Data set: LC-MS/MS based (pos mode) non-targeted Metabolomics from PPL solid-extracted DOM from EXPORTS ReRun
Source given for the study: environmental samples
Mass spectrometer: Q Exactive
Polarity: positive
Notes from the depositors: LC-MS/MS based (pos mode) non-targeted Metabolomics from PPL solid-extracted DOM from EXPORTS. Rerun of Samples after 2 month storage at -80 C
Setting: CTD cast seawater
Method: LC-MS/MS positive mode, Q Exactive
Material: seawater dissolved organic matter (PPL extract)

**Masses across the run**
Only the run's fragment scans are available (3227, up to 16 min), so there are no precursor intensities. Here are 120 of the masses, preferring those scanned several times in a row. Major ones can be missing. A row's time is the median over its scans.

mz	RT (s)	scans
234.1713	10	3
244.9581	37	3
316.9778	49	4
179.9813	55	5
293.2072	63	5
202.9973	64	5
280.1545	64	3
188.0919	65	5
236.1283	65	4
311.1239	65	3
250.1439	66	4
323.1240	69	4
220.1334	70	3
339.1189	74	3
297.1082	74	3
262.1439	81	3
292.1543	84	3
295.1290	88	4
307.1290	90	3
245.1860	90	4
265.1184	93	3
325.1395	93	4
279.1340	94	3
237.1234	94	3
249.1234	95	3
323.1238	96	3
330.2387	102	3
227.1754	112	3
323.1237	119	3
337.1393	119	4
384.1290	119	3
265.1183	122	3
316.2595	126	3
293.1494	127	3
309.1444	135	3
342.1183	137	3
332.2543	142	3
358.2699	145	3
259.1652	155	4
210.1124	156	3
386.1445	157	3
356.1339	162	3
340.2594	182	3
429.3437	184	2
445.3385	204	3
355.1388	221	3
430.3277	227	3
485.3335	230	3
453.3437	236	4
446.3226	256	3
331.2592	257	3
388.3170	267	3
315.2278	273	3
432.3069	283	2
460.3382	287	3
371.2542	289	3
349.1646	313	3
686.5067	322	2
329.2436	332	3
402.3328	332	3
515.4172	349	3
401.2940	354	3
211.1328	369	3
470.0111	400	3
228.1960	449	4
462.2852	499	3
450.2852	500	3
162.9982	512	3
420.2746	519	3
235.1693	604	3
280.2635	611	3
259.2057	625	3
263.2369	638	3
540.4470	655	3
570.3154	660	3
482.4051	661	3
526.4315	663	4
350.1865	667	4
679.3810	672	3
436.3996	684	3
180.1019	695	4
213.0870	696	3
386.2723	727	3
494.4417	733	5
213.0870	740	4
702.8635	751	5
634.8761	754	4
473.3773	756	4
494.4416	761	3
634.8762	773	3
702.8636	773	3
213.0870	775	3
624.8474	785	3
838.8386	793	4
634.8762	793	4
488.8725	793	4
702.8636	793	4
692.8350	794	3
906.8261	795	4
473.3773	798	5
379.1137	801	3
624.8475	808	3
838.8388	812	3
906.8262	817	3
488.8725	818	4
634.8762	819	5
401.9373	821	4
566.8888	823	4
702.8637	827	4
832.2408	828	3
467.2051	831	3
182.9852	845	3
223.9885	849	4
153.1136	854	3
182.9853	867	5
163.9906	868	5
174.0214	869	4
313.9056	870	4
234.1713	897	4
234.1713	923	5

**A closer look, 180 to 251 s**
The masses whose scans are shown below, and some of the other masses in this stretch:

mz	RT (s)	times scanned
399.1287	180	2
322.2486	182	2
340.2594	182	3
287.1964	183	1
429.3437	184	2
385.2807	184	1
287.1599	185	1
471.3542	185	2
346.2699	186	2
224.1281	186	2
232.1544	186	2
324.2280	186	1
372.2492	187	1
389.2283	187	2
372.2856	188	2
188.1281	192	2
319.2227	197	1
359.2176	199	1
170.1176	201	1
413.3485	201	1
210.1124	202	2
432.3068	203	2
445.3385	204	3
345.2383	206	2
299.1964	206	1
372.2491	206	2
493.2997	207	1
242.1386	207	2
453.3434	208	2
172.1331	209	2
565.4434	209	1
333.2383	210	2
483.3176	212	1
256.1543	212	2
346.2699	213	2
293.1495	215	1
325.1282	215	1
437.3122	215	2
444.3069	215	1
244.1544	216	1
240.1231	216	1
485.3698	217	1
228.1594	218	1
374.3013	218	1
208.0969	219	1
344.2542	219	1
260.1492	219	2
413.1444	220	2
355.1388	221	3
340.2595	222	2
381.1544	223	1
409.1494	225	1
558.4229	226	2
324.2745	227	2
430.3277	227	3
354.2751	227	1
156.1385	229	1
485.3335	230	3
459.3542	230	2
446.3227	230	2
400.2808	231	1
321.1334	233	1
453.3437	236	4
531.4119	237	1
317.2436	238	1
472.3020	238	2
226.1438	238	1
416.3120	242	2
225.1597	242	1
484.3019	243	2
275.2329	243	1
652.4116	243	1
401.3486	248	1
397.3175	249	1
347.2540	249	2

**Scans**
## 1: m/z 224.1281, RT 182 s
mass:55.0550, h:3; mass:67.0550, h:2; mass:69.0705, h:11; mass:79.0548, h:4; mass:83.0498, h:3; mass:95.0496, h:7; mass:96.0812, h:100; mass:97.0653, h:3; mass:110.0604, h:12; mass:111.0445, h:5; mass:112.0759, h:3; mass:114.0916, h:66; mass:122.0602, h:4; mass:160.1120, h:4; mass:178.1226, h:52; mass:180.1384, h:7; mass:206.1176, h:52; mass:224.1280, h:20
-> Composition C12H18NO3+; not identified further.
Fragment ions:
224.1280: C12H18NO3+ (precursor)
206.1176: C12H16NO2+ (loss of H2O)
180.1384: C11H18NO+ (loss of CO2)
178.1226: C11H16NO+ (loss of CH2O2)
160.1120: C11H14N+ (loss of CH2O2 + H2O)
114.0916: C6H12NO+
111.0445: C6H7O2+
110.0604: C6H8NO+
96.0812: C6H10N+
95.0496: C6H7O+
79.0548: C6H7+
69.0705: C5H9+

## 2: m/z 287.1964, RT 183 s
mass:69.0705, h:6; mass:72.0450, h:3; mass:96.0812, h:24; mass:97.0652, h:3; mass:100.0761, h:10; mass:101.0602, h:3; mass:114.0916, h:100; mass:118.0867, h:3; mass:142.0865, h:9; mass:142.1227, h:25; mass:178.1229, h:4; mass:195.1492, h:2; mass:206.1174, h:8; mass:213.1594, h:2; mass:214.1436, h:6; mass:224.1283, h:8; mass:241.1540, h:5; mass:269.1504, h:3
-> C14H27N2O4+; most likely C14H26N2O4 as [M+H]+. No structure assigned.
Fragment ions:
224.1283: C12H18NO3+
214.1436: C11H20NO3+ (loss of C3H7NO)
206.1174: C12H16NO2+
178.1229: C11H16NO+
142.1227: C8H16NO+
142.0865: C7H12NO2+
114.0916: C6H12NO+
100.0761: C5H10NO+
96.0812: C6H10N+
69.0705: C5H9+

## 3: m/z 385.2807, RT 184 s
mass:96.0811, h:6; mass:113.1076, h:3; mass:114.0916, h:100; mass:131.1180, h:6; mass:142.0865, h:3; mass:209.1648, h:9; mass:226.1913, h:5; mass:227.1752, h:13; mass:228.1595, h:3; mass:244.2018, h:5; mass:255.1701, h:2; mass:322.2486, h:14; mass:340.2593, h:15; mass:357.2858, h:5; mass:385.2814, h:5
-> C19H37N4O4+; most likely C19H36N4O4 as [M+H]+. No structure assigned. Likely class: Carboxylic acids and derivatives.
Fragment ions:
385.2814: C19H37N4O4+ (precursor)
244.2018: C12H26N3O2+
227.1752: C12H23N2O2+
226.1913: C12H24N3O+
209.1648: C12H21N2O+
131.1180: C6H15N2O+
114.0916: C6H12NO+
96.0811: C6H10N+

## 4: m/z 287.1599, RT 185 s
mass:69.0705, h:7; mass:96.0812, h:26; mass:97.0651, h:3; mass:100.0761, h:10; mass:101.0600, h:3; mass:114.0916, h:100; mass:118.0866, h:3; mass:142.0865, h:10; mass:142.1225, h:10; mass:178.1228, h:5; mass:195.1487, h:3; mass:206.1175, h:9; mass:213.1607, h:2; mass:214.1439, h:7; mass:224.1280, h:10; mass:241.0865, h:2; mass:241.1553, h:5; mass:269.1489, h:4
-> Composition C13H23N2O5+; not identified further.
Fragment ions:
241.1553: C12H21N2O3+ (loss of CH2O2)
224.1280: C12H18NO3+ (loss of CH5NO2)
214.1439: C11H20NO3+ (loss of C2H3NO2)
206.1175: C12H16NO2+
178.1228: C11H16NO+
142.1225: C8H16NO+
142.0865: C7H12NO2+
114.0916: C6H12NO+
100.0761: C5H10NO+
96.0812: C6H10N+
69.0705: C5H9+

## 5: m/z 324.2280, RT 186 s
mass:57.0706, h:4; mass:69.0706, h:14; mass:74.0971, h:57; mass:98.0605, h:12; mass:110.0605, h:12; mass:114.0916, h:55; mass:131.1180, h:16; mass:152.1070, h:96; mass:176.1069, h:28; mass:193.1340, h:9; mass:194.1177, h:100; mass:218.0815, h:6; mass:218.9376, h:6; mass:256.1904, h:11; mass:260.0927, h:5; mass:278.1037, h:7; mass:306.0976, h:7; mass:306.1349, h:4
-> C17H30N3O3+; most likely C17H29N3O3 as [M+H]+. No structure assigned.
Fragment ions:
194.1177: C11H16NO2+
193.1340: C11H17N2O+
176.1069: C11H14NO+
152.1070: C9H14NO+
131.1180: C6H15N2O+
114.0916: C6H12NO+
110.0605: C6H8NO+
98.0605: C5H8NO+
74.0971: C4H12N+
69.0706: C5H9+
57.0706: C4H9+

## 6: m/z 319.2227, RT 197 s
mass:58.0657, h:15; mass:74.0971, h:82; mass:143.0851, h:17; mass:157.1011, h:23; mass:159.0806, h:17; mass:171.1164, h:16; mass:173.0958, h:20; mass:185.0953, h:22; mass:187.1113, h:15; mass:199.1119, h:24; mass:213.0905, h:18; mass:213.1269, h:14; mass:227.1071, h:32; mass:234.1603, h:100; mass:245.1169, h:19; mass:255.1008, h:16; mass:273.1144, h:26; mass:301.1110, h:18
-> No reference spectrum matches. No confident formula. By mass alone: 74.0971 C4H12N+, 58.0657 C3H8N+.

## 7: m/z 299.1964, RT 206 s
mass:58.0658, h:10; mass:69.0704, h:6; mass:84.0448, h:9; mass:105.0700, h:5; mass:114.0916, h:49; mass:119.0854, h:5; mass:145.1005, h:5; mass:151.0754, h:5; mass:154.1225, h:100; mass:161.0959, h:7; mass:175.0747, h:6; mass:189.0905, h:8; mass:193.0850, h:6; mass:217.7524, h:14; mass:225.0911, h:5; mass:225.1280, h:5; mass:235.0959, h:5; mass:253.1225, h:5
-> C15H27N2O4+; most likely C15H26N2O4 as [M+H]+. No structure assigned.
Fragment ions:
161.0959: C11H13O+
154.1225: C9H16NO+
151.0754: C9H11O2+
119.0854: C9H11+
114.0916: C6H12NO+
105.0700: C8H9+
84.0448: C4H6NO+
69.0704: C5H9+
58.0658: C3H8N+

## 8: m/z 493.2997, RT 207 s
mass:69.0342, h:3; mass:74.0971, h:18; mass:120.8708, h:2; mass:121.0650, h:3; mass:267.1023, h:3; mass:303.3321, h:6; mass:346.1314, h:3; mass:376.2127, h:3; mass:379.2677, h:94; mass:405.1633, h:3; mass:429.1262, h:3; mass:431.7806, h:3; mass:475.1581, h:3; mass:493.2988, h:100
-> C23H42N4NaO6+; most likely C23H42N4O6 as [M+Na]+. No structure assigned. Another ion of the same compound would help confirm this.
Fragment ions:
493.2988: C23H42N4NaO6+ (precursor)
74.0971: C4H12N+

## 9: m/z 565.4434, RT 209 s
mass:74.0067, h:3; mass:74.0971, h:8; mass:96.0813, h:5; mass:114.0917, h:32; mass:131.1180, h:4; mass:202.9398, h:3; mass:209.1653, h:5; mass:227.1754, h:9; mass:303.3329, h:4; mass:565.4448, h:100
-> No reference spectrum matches. No confident formula. By mass alone: 131.1180 C6H15N2O+, 114.0917 C6H12NO+, 96.0813 C6H10N+, 74.0971 C4H12N+.

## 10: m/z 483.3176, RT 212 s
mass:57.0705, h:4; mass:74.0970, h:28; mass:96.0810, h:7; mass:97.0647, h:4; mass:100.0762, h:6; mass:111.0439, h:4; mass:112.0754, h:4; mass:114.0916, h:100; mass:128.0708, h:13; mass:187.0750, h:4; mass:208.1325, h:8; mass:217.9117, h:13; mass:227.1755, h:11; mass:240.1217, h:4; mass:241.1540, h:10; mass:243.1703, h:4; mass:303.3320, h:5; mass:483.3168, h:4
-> Composition C24H43N4O6+; not identified further. This scan alone may not settle the call.
Fragment ions:
483.3168: C24H43N4O6+ (precursor)
243.1703: C12H23N2O3+
227.1755: C12H23N2O2+
128.0708: C6H10NO2+
114.0916: C6H12NO+
111.0439: C6H7O2+
100.0762: C5H10NO+
97.0647: C6H9O+
96.0810: C6H10N+
74.0970: C4H12N+

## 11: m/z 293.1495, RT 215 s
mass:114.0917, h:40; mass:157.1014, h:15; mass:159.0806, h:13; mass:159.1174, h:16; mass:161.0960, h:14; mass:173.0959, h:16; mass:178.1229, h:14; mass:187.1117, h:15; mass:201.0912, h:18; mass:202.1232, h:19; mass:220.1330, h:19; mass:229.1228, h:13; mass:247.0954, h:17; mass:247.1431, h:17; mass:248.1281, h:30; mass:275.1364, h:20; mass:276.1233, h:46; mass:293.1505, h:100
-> Best ion formula, uncertain: C15H21N2O4+.
Fragment ions:
293.1505: C15H21N2O4+ (precursor)
276.1233: C15H18NO4+ (loss of NH3)
248.1281: C14H18NO3+ (loss of CH3NO)
220.1330: C13H18NO2+ (loss of C2H3NO2)
202.1232: C13H16NO+ (loss of C2H5NO3)
201.0912: C13H13O2+ (loss of C2H8N2O2)
187.1117: C13H15O+
178.1229: C11H16NO+
173.0959: C12H13O+
161.0960: C11H13O+
159.1174: C12H15+
159.0806: C11H11O+
157.1014: C12H13+
114.0917: C6H12NO+

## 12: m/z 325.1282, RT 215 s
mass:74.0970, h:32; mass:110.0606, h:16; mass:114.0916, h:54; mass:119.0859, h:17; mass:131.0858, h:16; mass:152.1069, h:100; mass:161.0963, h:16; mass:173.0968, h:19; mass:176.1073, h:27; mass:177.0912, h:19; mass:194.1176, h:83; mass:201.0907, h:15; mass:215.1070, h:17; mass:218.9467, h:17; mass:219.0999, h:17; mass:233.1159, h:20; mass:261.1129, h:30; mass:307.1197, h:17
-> C16H21O7+; most likely C16H20O7 as [M+H]+. No structure assigned.

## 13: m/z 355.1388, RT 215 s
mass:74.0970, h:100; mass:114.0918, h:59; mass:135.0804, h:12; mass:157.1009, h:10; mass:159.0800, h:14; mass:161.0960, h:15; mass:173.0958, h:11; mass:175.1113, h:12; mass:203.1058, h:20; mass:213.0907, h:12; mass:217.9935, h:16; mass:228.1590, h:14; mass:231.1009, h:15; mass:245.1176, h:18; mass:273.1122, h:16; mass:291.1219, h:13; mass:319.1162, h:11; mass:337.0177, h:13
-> Composition C17H23O8+; not identified further. This scan alone may not settle the call.

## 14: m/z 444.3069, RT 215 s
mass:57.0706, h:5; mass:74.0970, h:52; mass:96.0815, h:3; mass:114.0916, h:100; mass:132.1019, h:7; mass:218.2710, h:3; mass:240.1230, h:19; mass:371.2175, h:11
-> C22H42N3O6+; most likely C22H41N3O6 as [M+H]+. No structure assigned. This scan alone may not settle the call.
Fragment ions:
240.1230: C12H18NO4+
132.1019: C6H14NO2+
114.0916: C6H12NO+
74.0970: C4H12N+
57.0706: C4H9+

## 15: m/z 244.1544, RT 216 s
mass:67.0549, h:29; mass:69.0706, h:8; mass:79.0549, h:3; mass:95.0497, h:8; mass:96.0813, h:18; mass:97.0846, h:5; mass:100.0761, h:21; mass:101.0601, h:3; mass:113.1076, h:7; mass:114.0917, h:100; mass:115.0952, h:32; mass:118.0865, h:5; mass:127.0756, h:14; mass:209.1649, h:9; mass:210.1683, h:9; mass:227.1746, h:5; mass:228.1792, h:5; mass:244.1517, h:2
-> Composition C12H22NO4+; not identified further.
Fragment ions:
127.0756: C7H11O2+
118.0865: C5H12NO2+
114.0917: C6H12NO+
100.0761: C5H10NO+
96.0813: C6H10N+
95.0497: C6H7O+
69.0706: C5H9+
67.0549: C5H7+

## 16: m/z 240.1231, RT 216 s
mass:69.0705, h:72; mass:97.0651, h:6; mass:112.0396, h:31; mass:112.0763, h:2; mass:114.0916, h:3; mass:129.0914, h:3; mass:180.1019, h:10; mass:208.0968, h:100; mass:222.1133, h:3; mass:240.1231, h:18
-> Composition C12H18NO4+; not identified further.
Fragment ions:
240.1231: C12H18NO4+ (precursor)
208.0968: C11H14NO3+ (loss of CH4O)
180.1019: C10H14NO2+ (loss of C2H4O2)
112.0396: C5H6NO2+
97.0651: C6H9O+
69.0705: C5H9+

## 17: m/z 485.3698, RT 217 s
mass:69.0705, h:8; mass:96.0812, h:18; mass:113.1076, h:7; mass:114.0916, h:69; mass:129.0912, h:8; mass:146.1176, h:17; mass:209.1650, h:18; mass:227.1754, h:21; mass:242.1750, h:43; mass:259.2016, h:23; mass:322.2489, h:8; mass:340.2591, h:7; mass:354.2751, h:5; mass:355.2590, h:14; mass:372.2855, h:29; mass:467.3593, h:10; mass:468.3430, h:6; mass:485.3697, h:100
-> C25H49N4O5+; most likely C25H48N4O5 as [M+H]+. No structure assigned.
Chance of each structure for C25H48N4O5 [M+H]+:
COC(=O)CCCCCNC(=O)CCCCCNC(=O)CCCCCNC(=O)CCCCCN (in silico), p=0.21
something else, p=0.79
Fragment ions:
485.3697: C25H49N4O5+ (precursor)
467.3593: C25H47N4O4+ (loss of H2O)
354.2751: C19H36N3O3+
322.2489: C18H32N3O2+
259.2016: C13H27N2O3+
242.1750: C13H24NO3+
227.1754: C12H23N2O2+
209.1650: C12H21N2O+
146.1176: C7H16NO2+
129.0912: C7H13O2+
114.0916: C6H12NO+
113.1076: C6H13N2+
96.0812: C6H10N+
69.0705: C5H9+

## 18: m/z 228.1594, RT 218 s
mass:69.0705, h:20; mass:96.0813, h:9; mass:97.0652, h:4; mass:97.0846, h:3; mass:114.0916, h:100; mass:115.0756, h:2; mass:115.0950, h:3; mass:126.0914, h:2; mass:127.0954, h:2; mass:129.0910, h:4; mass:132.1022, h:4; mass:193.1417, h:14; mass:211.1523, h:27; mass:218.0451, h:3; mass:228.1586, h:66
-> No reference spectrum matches. Tentative formulas, best first: C12H22NO3+, score 0.92. Top candidate: [M+H]+ of C12H21NO3. Assuming C12H22NO3+: fragment formulas: 114.0916 C6H12NO+, 96.0813 C6H10N+, 69.0705 C5H9+.

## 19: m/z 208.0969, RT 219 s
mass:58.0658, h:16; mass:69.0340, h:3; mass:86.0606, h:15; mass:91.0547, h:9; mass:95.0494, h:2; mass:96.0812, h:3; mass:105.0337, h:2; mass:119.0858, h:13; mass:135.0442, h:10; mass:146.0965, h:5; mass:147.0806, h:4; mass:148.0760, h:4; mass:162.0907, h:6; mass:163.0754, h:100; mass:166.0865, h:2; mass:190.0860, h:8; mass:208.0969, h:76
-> Composition C11H14NO3+; not identified further.
Fragment ions:
208.0969: C11H14NO3+ (precursor)
190.0860: C11H12NO2+ (loss of H2O)
163.0754: C10H11O2+ (loss of CH3NO)
147.0806: C10H11O+ (loss of CH3NO2)
146.0965: C10H12N+ (loss of CH2O3)
135.0442: C8H7O2+ (loss of C3H7NO)
119.0858: C9H11+ (loss of C2H3NO3)
91.0547: C7H7+
86.0606: C4H8NO+
58.0658: C3H8N+

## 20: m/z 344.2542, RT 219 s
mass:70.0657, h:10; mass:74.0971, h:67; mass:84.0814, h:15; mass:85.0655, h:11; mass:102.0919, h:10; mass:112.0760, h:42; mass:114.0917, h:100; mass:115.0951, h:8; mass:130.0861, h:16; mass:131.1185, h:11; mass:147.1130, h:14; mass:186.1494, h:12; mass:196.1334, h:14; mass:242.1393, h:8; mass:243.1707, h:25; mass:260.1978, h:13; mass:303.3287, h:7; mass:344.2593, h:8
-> C17H34N3O4+; most likely C17H33N3O4 as [M+H]+. No structure assigned.
Fragment ions:
344.2593: C17H34N3O4+ (precursor)
260.1978: C12H26N3O3+ (loss of C5H8O)
243.1707: C12H23N2O3+
242.1393: C12H20NO4+
196.1334: C11H18NO2+
186.1494: C10H20NO2+
147.1130: C6H15N2O2+
131.1185: C6H15N2O+
130.0861: C6H12NO2+
114.0917: C6H12NO+
112.0760: C6H10NO+
102.0919: C5H12NO+
85.0655: C5H9O+
84.0814: C5H10N+
74.0971: C4H12N+
70.0657: C4H8N+

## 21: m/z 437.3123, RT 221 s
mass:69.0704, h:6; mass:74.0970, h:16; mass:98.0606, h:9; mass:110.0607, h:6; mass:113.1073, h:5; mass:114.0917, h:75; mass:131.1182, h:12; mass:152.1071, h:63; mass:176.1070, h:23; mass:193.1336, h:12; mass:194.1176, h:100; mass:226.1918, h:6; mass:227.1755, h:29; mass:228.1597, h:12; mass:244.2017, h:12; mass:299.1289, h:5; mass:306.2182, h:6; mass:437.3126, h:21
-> Best ion formula, uncertain: C23H41N4O4+.
Fragment ions:
437.3126: C23H41N4O4+ (precursor)
306.2182: C17H28N3O2+
228.1597: C12H22NO3+
227.1755: C12H23N2O2+
226.1918: C12H24N3O+
194.1176: C11H16NO2+
193.1336: C11H17N2O+
176.1070: C11H14NO+
152.1071: C9H14NO+
131.1182: C6H15N2O+
114.0917: C6H12NO+
113.1073: C6H13N2+
110.0607: C6H8NO+
98.0606: C5H8NO+
74.0970: C4H12N+
69.0704: C5H9+

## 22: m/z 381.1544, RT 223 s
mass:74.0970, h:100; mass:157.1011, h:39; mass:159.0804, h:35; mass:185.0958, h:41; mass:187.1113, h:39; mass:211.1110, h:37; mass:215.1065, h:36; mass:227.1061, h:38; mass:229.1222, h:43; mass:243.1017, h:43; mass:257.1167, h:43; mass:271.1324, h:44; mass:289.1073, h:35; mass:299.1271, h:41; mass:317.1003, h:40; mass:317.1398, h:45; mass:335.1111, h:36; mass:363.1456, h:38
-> Best ion formula, uncertain: C19H25O8+.
Chance of each structure for C19H24O8 [M+H]+:
3,15-Diacetyldeoxynivalenol, CC(=O)OCC12C(C=C(C)C(=O)C1O)OC1C(OC(C)=O)CC2(C)C12CO2, p=0.13
8-Oxodiacetoxyscirpenol, CC(=O)OCC12CC(=O)C(C)=CC1OC1C(O)C(OC(C)=O)C2(C)C12CO2, p=0.11
Polyandrol, CC1=CC(=O)OC1C1(C)CC2OC(=O)C(O)C3C(C)C(O)C4(O)OCC23C14, p=0.07
CC(=O)OCC12C(C=C(C)C(=O)C1OC(C)=O)OC1C(O)CC2(C)C12CO2, p=0.04
something else, p=0.65
Fragment ions:
363.1456: C19H23O7+ (loss of H2O)
317.1398: C18H21O5+ (loss of CH2O2 + H2O)
289.1073: C16H17O5+ (loss of C3H8O3)
243.1017: C15H15O3+
229.1222: C15H17O2+
215.1065: C14H15O2+
187.1113: C13H15O+
185.0958: C13H13O+
159.0804: C11H11O+
157.1011: C12H13+

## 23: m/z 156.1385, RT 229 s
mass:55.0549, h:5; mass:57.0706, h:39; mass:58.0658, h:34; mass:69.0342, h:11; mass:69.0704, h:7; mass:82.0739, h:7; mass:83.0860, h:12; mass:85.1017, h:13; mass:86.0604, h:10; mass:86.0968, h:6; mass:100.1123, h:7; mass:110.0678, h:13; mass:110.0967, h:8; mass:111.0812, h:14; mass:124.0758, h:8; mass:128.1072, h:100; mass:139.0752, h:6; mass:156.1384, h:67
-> C9H18NO+; most likely C9H17NO as [M+H]+. No structure assigned.
Fragment ions:
156.1384: C9H18NO+ (precursor)
128.1072: C7H14NO+ (loss of C2H4)
111.0812: C7H11O+ (loss of C2H7N)
110.0967: C7H12N+ (loss of C2H6O)
100.1123: C6H14N+ (loss of C3H4O)
86.0968: C5H12N+ (loss of C4H6O)
86.0604: C4H8NO+ (loss of C5H10)
85.1017: C6H13+ (loss of C3H5NO)
83.0860: C6H11+ (loss of C3H7NO)
69.0704: C5H9+ (loss of C4H9NO)
69.0342: C4H5O+ (loss of C5H13N)
58.0658: C3H8N+ (loss of C6H10O)
57.0706: C4H9+ (loss of C5H9NO)
55.0549: C4H7+

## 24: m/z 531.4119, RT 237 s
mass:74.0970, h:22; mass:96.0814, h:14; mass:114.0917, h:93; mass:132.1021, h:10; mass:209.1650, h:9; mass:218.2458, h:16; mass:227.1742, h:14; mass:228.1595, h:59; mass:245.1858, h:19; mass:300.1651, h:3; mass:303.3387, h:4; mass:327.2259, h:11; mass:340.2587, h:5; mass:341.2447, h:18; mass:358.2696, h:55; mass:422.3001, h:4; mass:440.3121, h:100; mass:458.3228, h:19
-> C27H55N4O6+; most likely C27H51N3O6 as [M+NH4]+. No structure assigned. Likely class: Fatty Acyls.
Fragment ions:
458.3228: C23H44N3O6+ (loss of C4H11N)
341.2447: C18H33N2O4+
245.1858: C12H25N2O3+
228.1595: C12H22NO3+
209.1650: C12H21N2O+
132.1021: C6H14NO2+
114.0917: C6H12NO+
96.0814: C6H10N+
74.0970: C4H12N+

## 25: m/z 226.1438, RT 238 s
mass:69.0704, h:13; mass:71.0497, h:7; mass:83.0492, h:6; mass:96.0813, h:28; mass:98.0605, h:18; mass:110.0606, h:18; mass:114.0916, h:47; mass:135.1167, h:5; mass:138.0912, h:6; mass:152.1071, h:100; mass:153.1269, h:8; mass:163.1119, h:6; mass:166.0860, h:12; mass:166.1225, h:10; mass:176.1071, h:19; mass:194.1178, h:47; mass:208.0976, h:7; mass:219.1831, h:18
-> C12H20NO3+; most likely C12H19NO3 as [M+H]+. No structure assigned.
Fragment ions:
194.1178: C11H16NO2+ (loss of CH4O)
176.1071: C11H14NO+
166.1225: C10H16NO+ (loss of C2H4O2)
166.0860: C9H12NO2+ (loss of C3H8O)
163.1119: C11H15O+ (loss of CH5NO2)
152.1071: C9H14NO+ (loss of C3H6O2)
138.0912: C8H12NO+ (loss of C4H8O2)
135.1167: C10H15+ (loss of C2H5NO3)
114.0916: C6H12NO+
110.0606: C6H8NO+
98.0605: C5H8NO+
96.0813: C6H10N+
83.0492: C5H7O+
71.0497: C4H7O+
69.0704: C5H9+

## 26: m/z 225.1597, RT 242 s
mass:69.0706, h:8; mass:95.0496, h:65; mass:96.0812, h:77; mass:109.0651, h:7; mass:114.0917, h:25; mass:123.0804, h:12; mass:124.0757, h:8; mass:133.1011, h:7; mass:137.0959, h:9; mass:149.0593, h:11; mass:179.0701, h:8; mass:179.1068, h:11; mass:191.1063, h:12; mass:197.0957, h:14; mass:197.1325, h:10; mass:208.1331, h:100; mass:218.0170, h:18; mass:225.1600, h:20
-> C12H21N2O2+; most likely C12H20N2O2 as [M+H]+. No structure assigned.
Fragment ions:
225.1600: C12H21N2O2+ (precursor)
208.1331: C12H18NO2+ (loss of NH3)
179.1068: C11H15O2+ (loss of CH6N2)
137.0959: C9H13O+ (loss of C3H8N2O)
133.1011: C10H13+ (loss of C2H8N2O2)
124.0757: C7H10NO+
123.0804: C8H11O+
114.0917: C6H12NO+
109.0651: C7H9O+
96.0812: C6H10N+
95.0496: C6H7O+
69.0706: C5H9+

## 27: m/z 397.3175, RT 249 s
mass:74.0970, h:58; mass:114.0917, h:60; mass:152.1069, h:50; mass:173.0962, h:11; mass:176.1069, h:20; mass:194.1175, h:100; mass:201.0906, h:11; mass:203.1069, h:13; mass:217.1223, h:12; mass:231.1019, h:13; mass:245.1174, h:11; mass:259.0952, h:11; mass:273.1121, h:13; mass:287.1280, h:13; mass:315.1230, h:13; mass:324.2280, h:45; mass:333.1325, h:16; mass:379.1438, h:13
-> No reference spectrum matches. No confident formula. By mass alone: 173.0962 C12H13O+, 114.0917 C6H12NO+, 74.0970 C4H12N+.

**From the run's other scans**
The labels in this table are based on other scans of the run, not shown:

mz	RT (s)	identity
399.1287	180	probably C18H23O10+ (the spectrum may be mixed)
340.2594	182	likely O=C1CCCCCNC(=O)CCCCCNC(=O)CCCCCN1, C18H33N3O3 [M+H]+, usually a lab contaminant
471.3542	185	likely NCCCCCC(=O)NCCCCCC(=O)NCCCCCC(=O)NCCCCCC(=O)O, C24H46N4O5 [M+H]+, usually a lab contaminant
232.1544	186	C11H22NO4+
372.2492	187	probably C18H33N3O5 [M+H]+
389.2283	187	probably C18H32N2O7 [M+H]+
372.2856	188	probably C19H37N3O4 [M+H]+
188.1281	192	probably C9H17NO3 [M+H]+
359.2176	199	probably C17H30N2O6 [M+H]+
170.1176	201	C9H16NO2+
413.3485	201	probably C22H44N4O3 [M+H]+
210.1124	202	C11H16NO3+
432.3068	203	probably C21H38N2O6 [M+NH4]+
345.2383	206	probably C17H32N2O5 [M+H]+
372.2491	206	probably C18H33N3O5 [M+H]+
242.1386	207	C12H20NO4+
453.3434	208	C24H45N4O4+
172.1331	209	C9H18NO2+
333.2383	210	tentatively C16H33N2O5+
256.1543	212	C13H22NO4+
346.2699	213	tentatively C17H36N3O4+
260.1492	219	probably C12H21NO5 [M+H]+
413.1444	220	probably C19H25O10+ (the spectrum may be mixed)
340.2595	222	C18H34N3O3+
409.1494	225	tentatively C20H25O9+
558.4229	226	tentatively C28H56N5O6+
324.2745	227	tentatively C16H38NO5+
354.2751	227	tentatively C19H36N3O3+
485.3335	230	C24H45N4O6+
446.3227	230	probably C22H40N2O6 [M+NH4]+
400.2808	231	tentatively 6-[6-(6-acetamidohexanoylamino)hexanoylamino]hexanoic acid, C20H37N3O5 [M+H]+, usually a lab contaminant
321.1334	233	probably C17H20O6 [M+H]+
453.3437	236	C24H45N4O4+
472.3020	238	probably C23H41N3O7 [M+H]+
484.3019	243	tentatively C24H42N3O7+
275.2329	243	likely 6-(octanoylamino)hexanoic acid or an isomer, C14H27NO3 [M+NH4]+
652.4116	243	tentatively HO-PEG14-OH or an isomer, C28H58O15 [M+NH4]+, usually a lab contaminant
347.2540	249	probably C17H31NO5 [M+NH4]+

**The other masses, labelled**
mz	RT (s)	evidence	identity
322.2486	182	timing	probably [M+H-H2O]+ of the molecule that gives 340.2594 (likely O=C1CCCCCNC(=O)CCCCCNC(=O)CCCCCN1), usually a lab contaminant
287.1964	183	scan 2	probably C14H26N2O4 [M+H]+
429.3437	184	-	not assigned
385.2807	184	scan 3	probably C19H36N4O4 [M+H]+
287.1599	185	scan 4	C13H23N2O5+
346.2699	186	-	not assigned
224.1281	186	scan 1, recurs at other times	C12H18NO3+ (perhaps background, or a peak's tail)
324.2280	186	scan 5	probably C17H29N3O3 [M+H]+
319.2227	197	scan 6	not assigned
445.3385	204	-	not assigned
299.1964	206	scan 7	probably C15H26N2O4 [M+H]+
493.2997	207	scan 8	probably C23H42N4O6 [M+Na]+
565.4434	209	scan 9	not assigned
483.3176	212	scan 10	probably C24H43N4O6+
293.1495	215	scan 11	tentatively C15H21N2O4+
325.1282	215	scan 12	probably C16H20O7 [M+H]+
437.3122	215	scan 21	tentatively C23H41N4O4+
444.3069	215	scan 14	probably C22H41N3O6 [M+H]+
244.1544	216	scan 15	C12H22NO4+
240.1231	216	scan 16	C12H18NO4+
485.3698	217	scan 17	probably C25H48N4O5 [M+H]+
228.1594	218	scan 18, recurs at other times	not assigned (perhaps background, or a peak's tail)
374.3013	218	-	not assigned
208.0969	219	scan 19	C11H14NO3+
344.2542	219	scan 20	probably C17H33N3O4 [M+H]+
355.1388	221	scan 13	probably C17H23O8+
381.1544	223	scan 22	tentatively C19H25O8+
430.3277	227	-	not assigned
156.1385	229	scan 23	probably C9H17NO [M+H]+
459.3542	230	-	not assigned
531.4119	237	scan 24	probably C27H51N3O6 [M+NH4]+
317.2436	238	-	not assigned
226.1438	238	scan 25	probably C12H19NO3 [M+H]+
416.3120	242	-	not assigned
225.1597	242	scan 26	probably C12H20N2O2 [M+H]+
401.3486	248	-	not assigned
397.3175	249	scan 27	not assigned

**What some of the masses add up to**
- At 182 s, 2 masses probably come from one molecule, likely O=C1CCCCCNC(=O)CCCCCNC(=O)CCCCCN1 (C18H33N3O3), usually a lab contaminant: 340.2594 [M+H]+ and 322.2486 [M+H-H2O]+.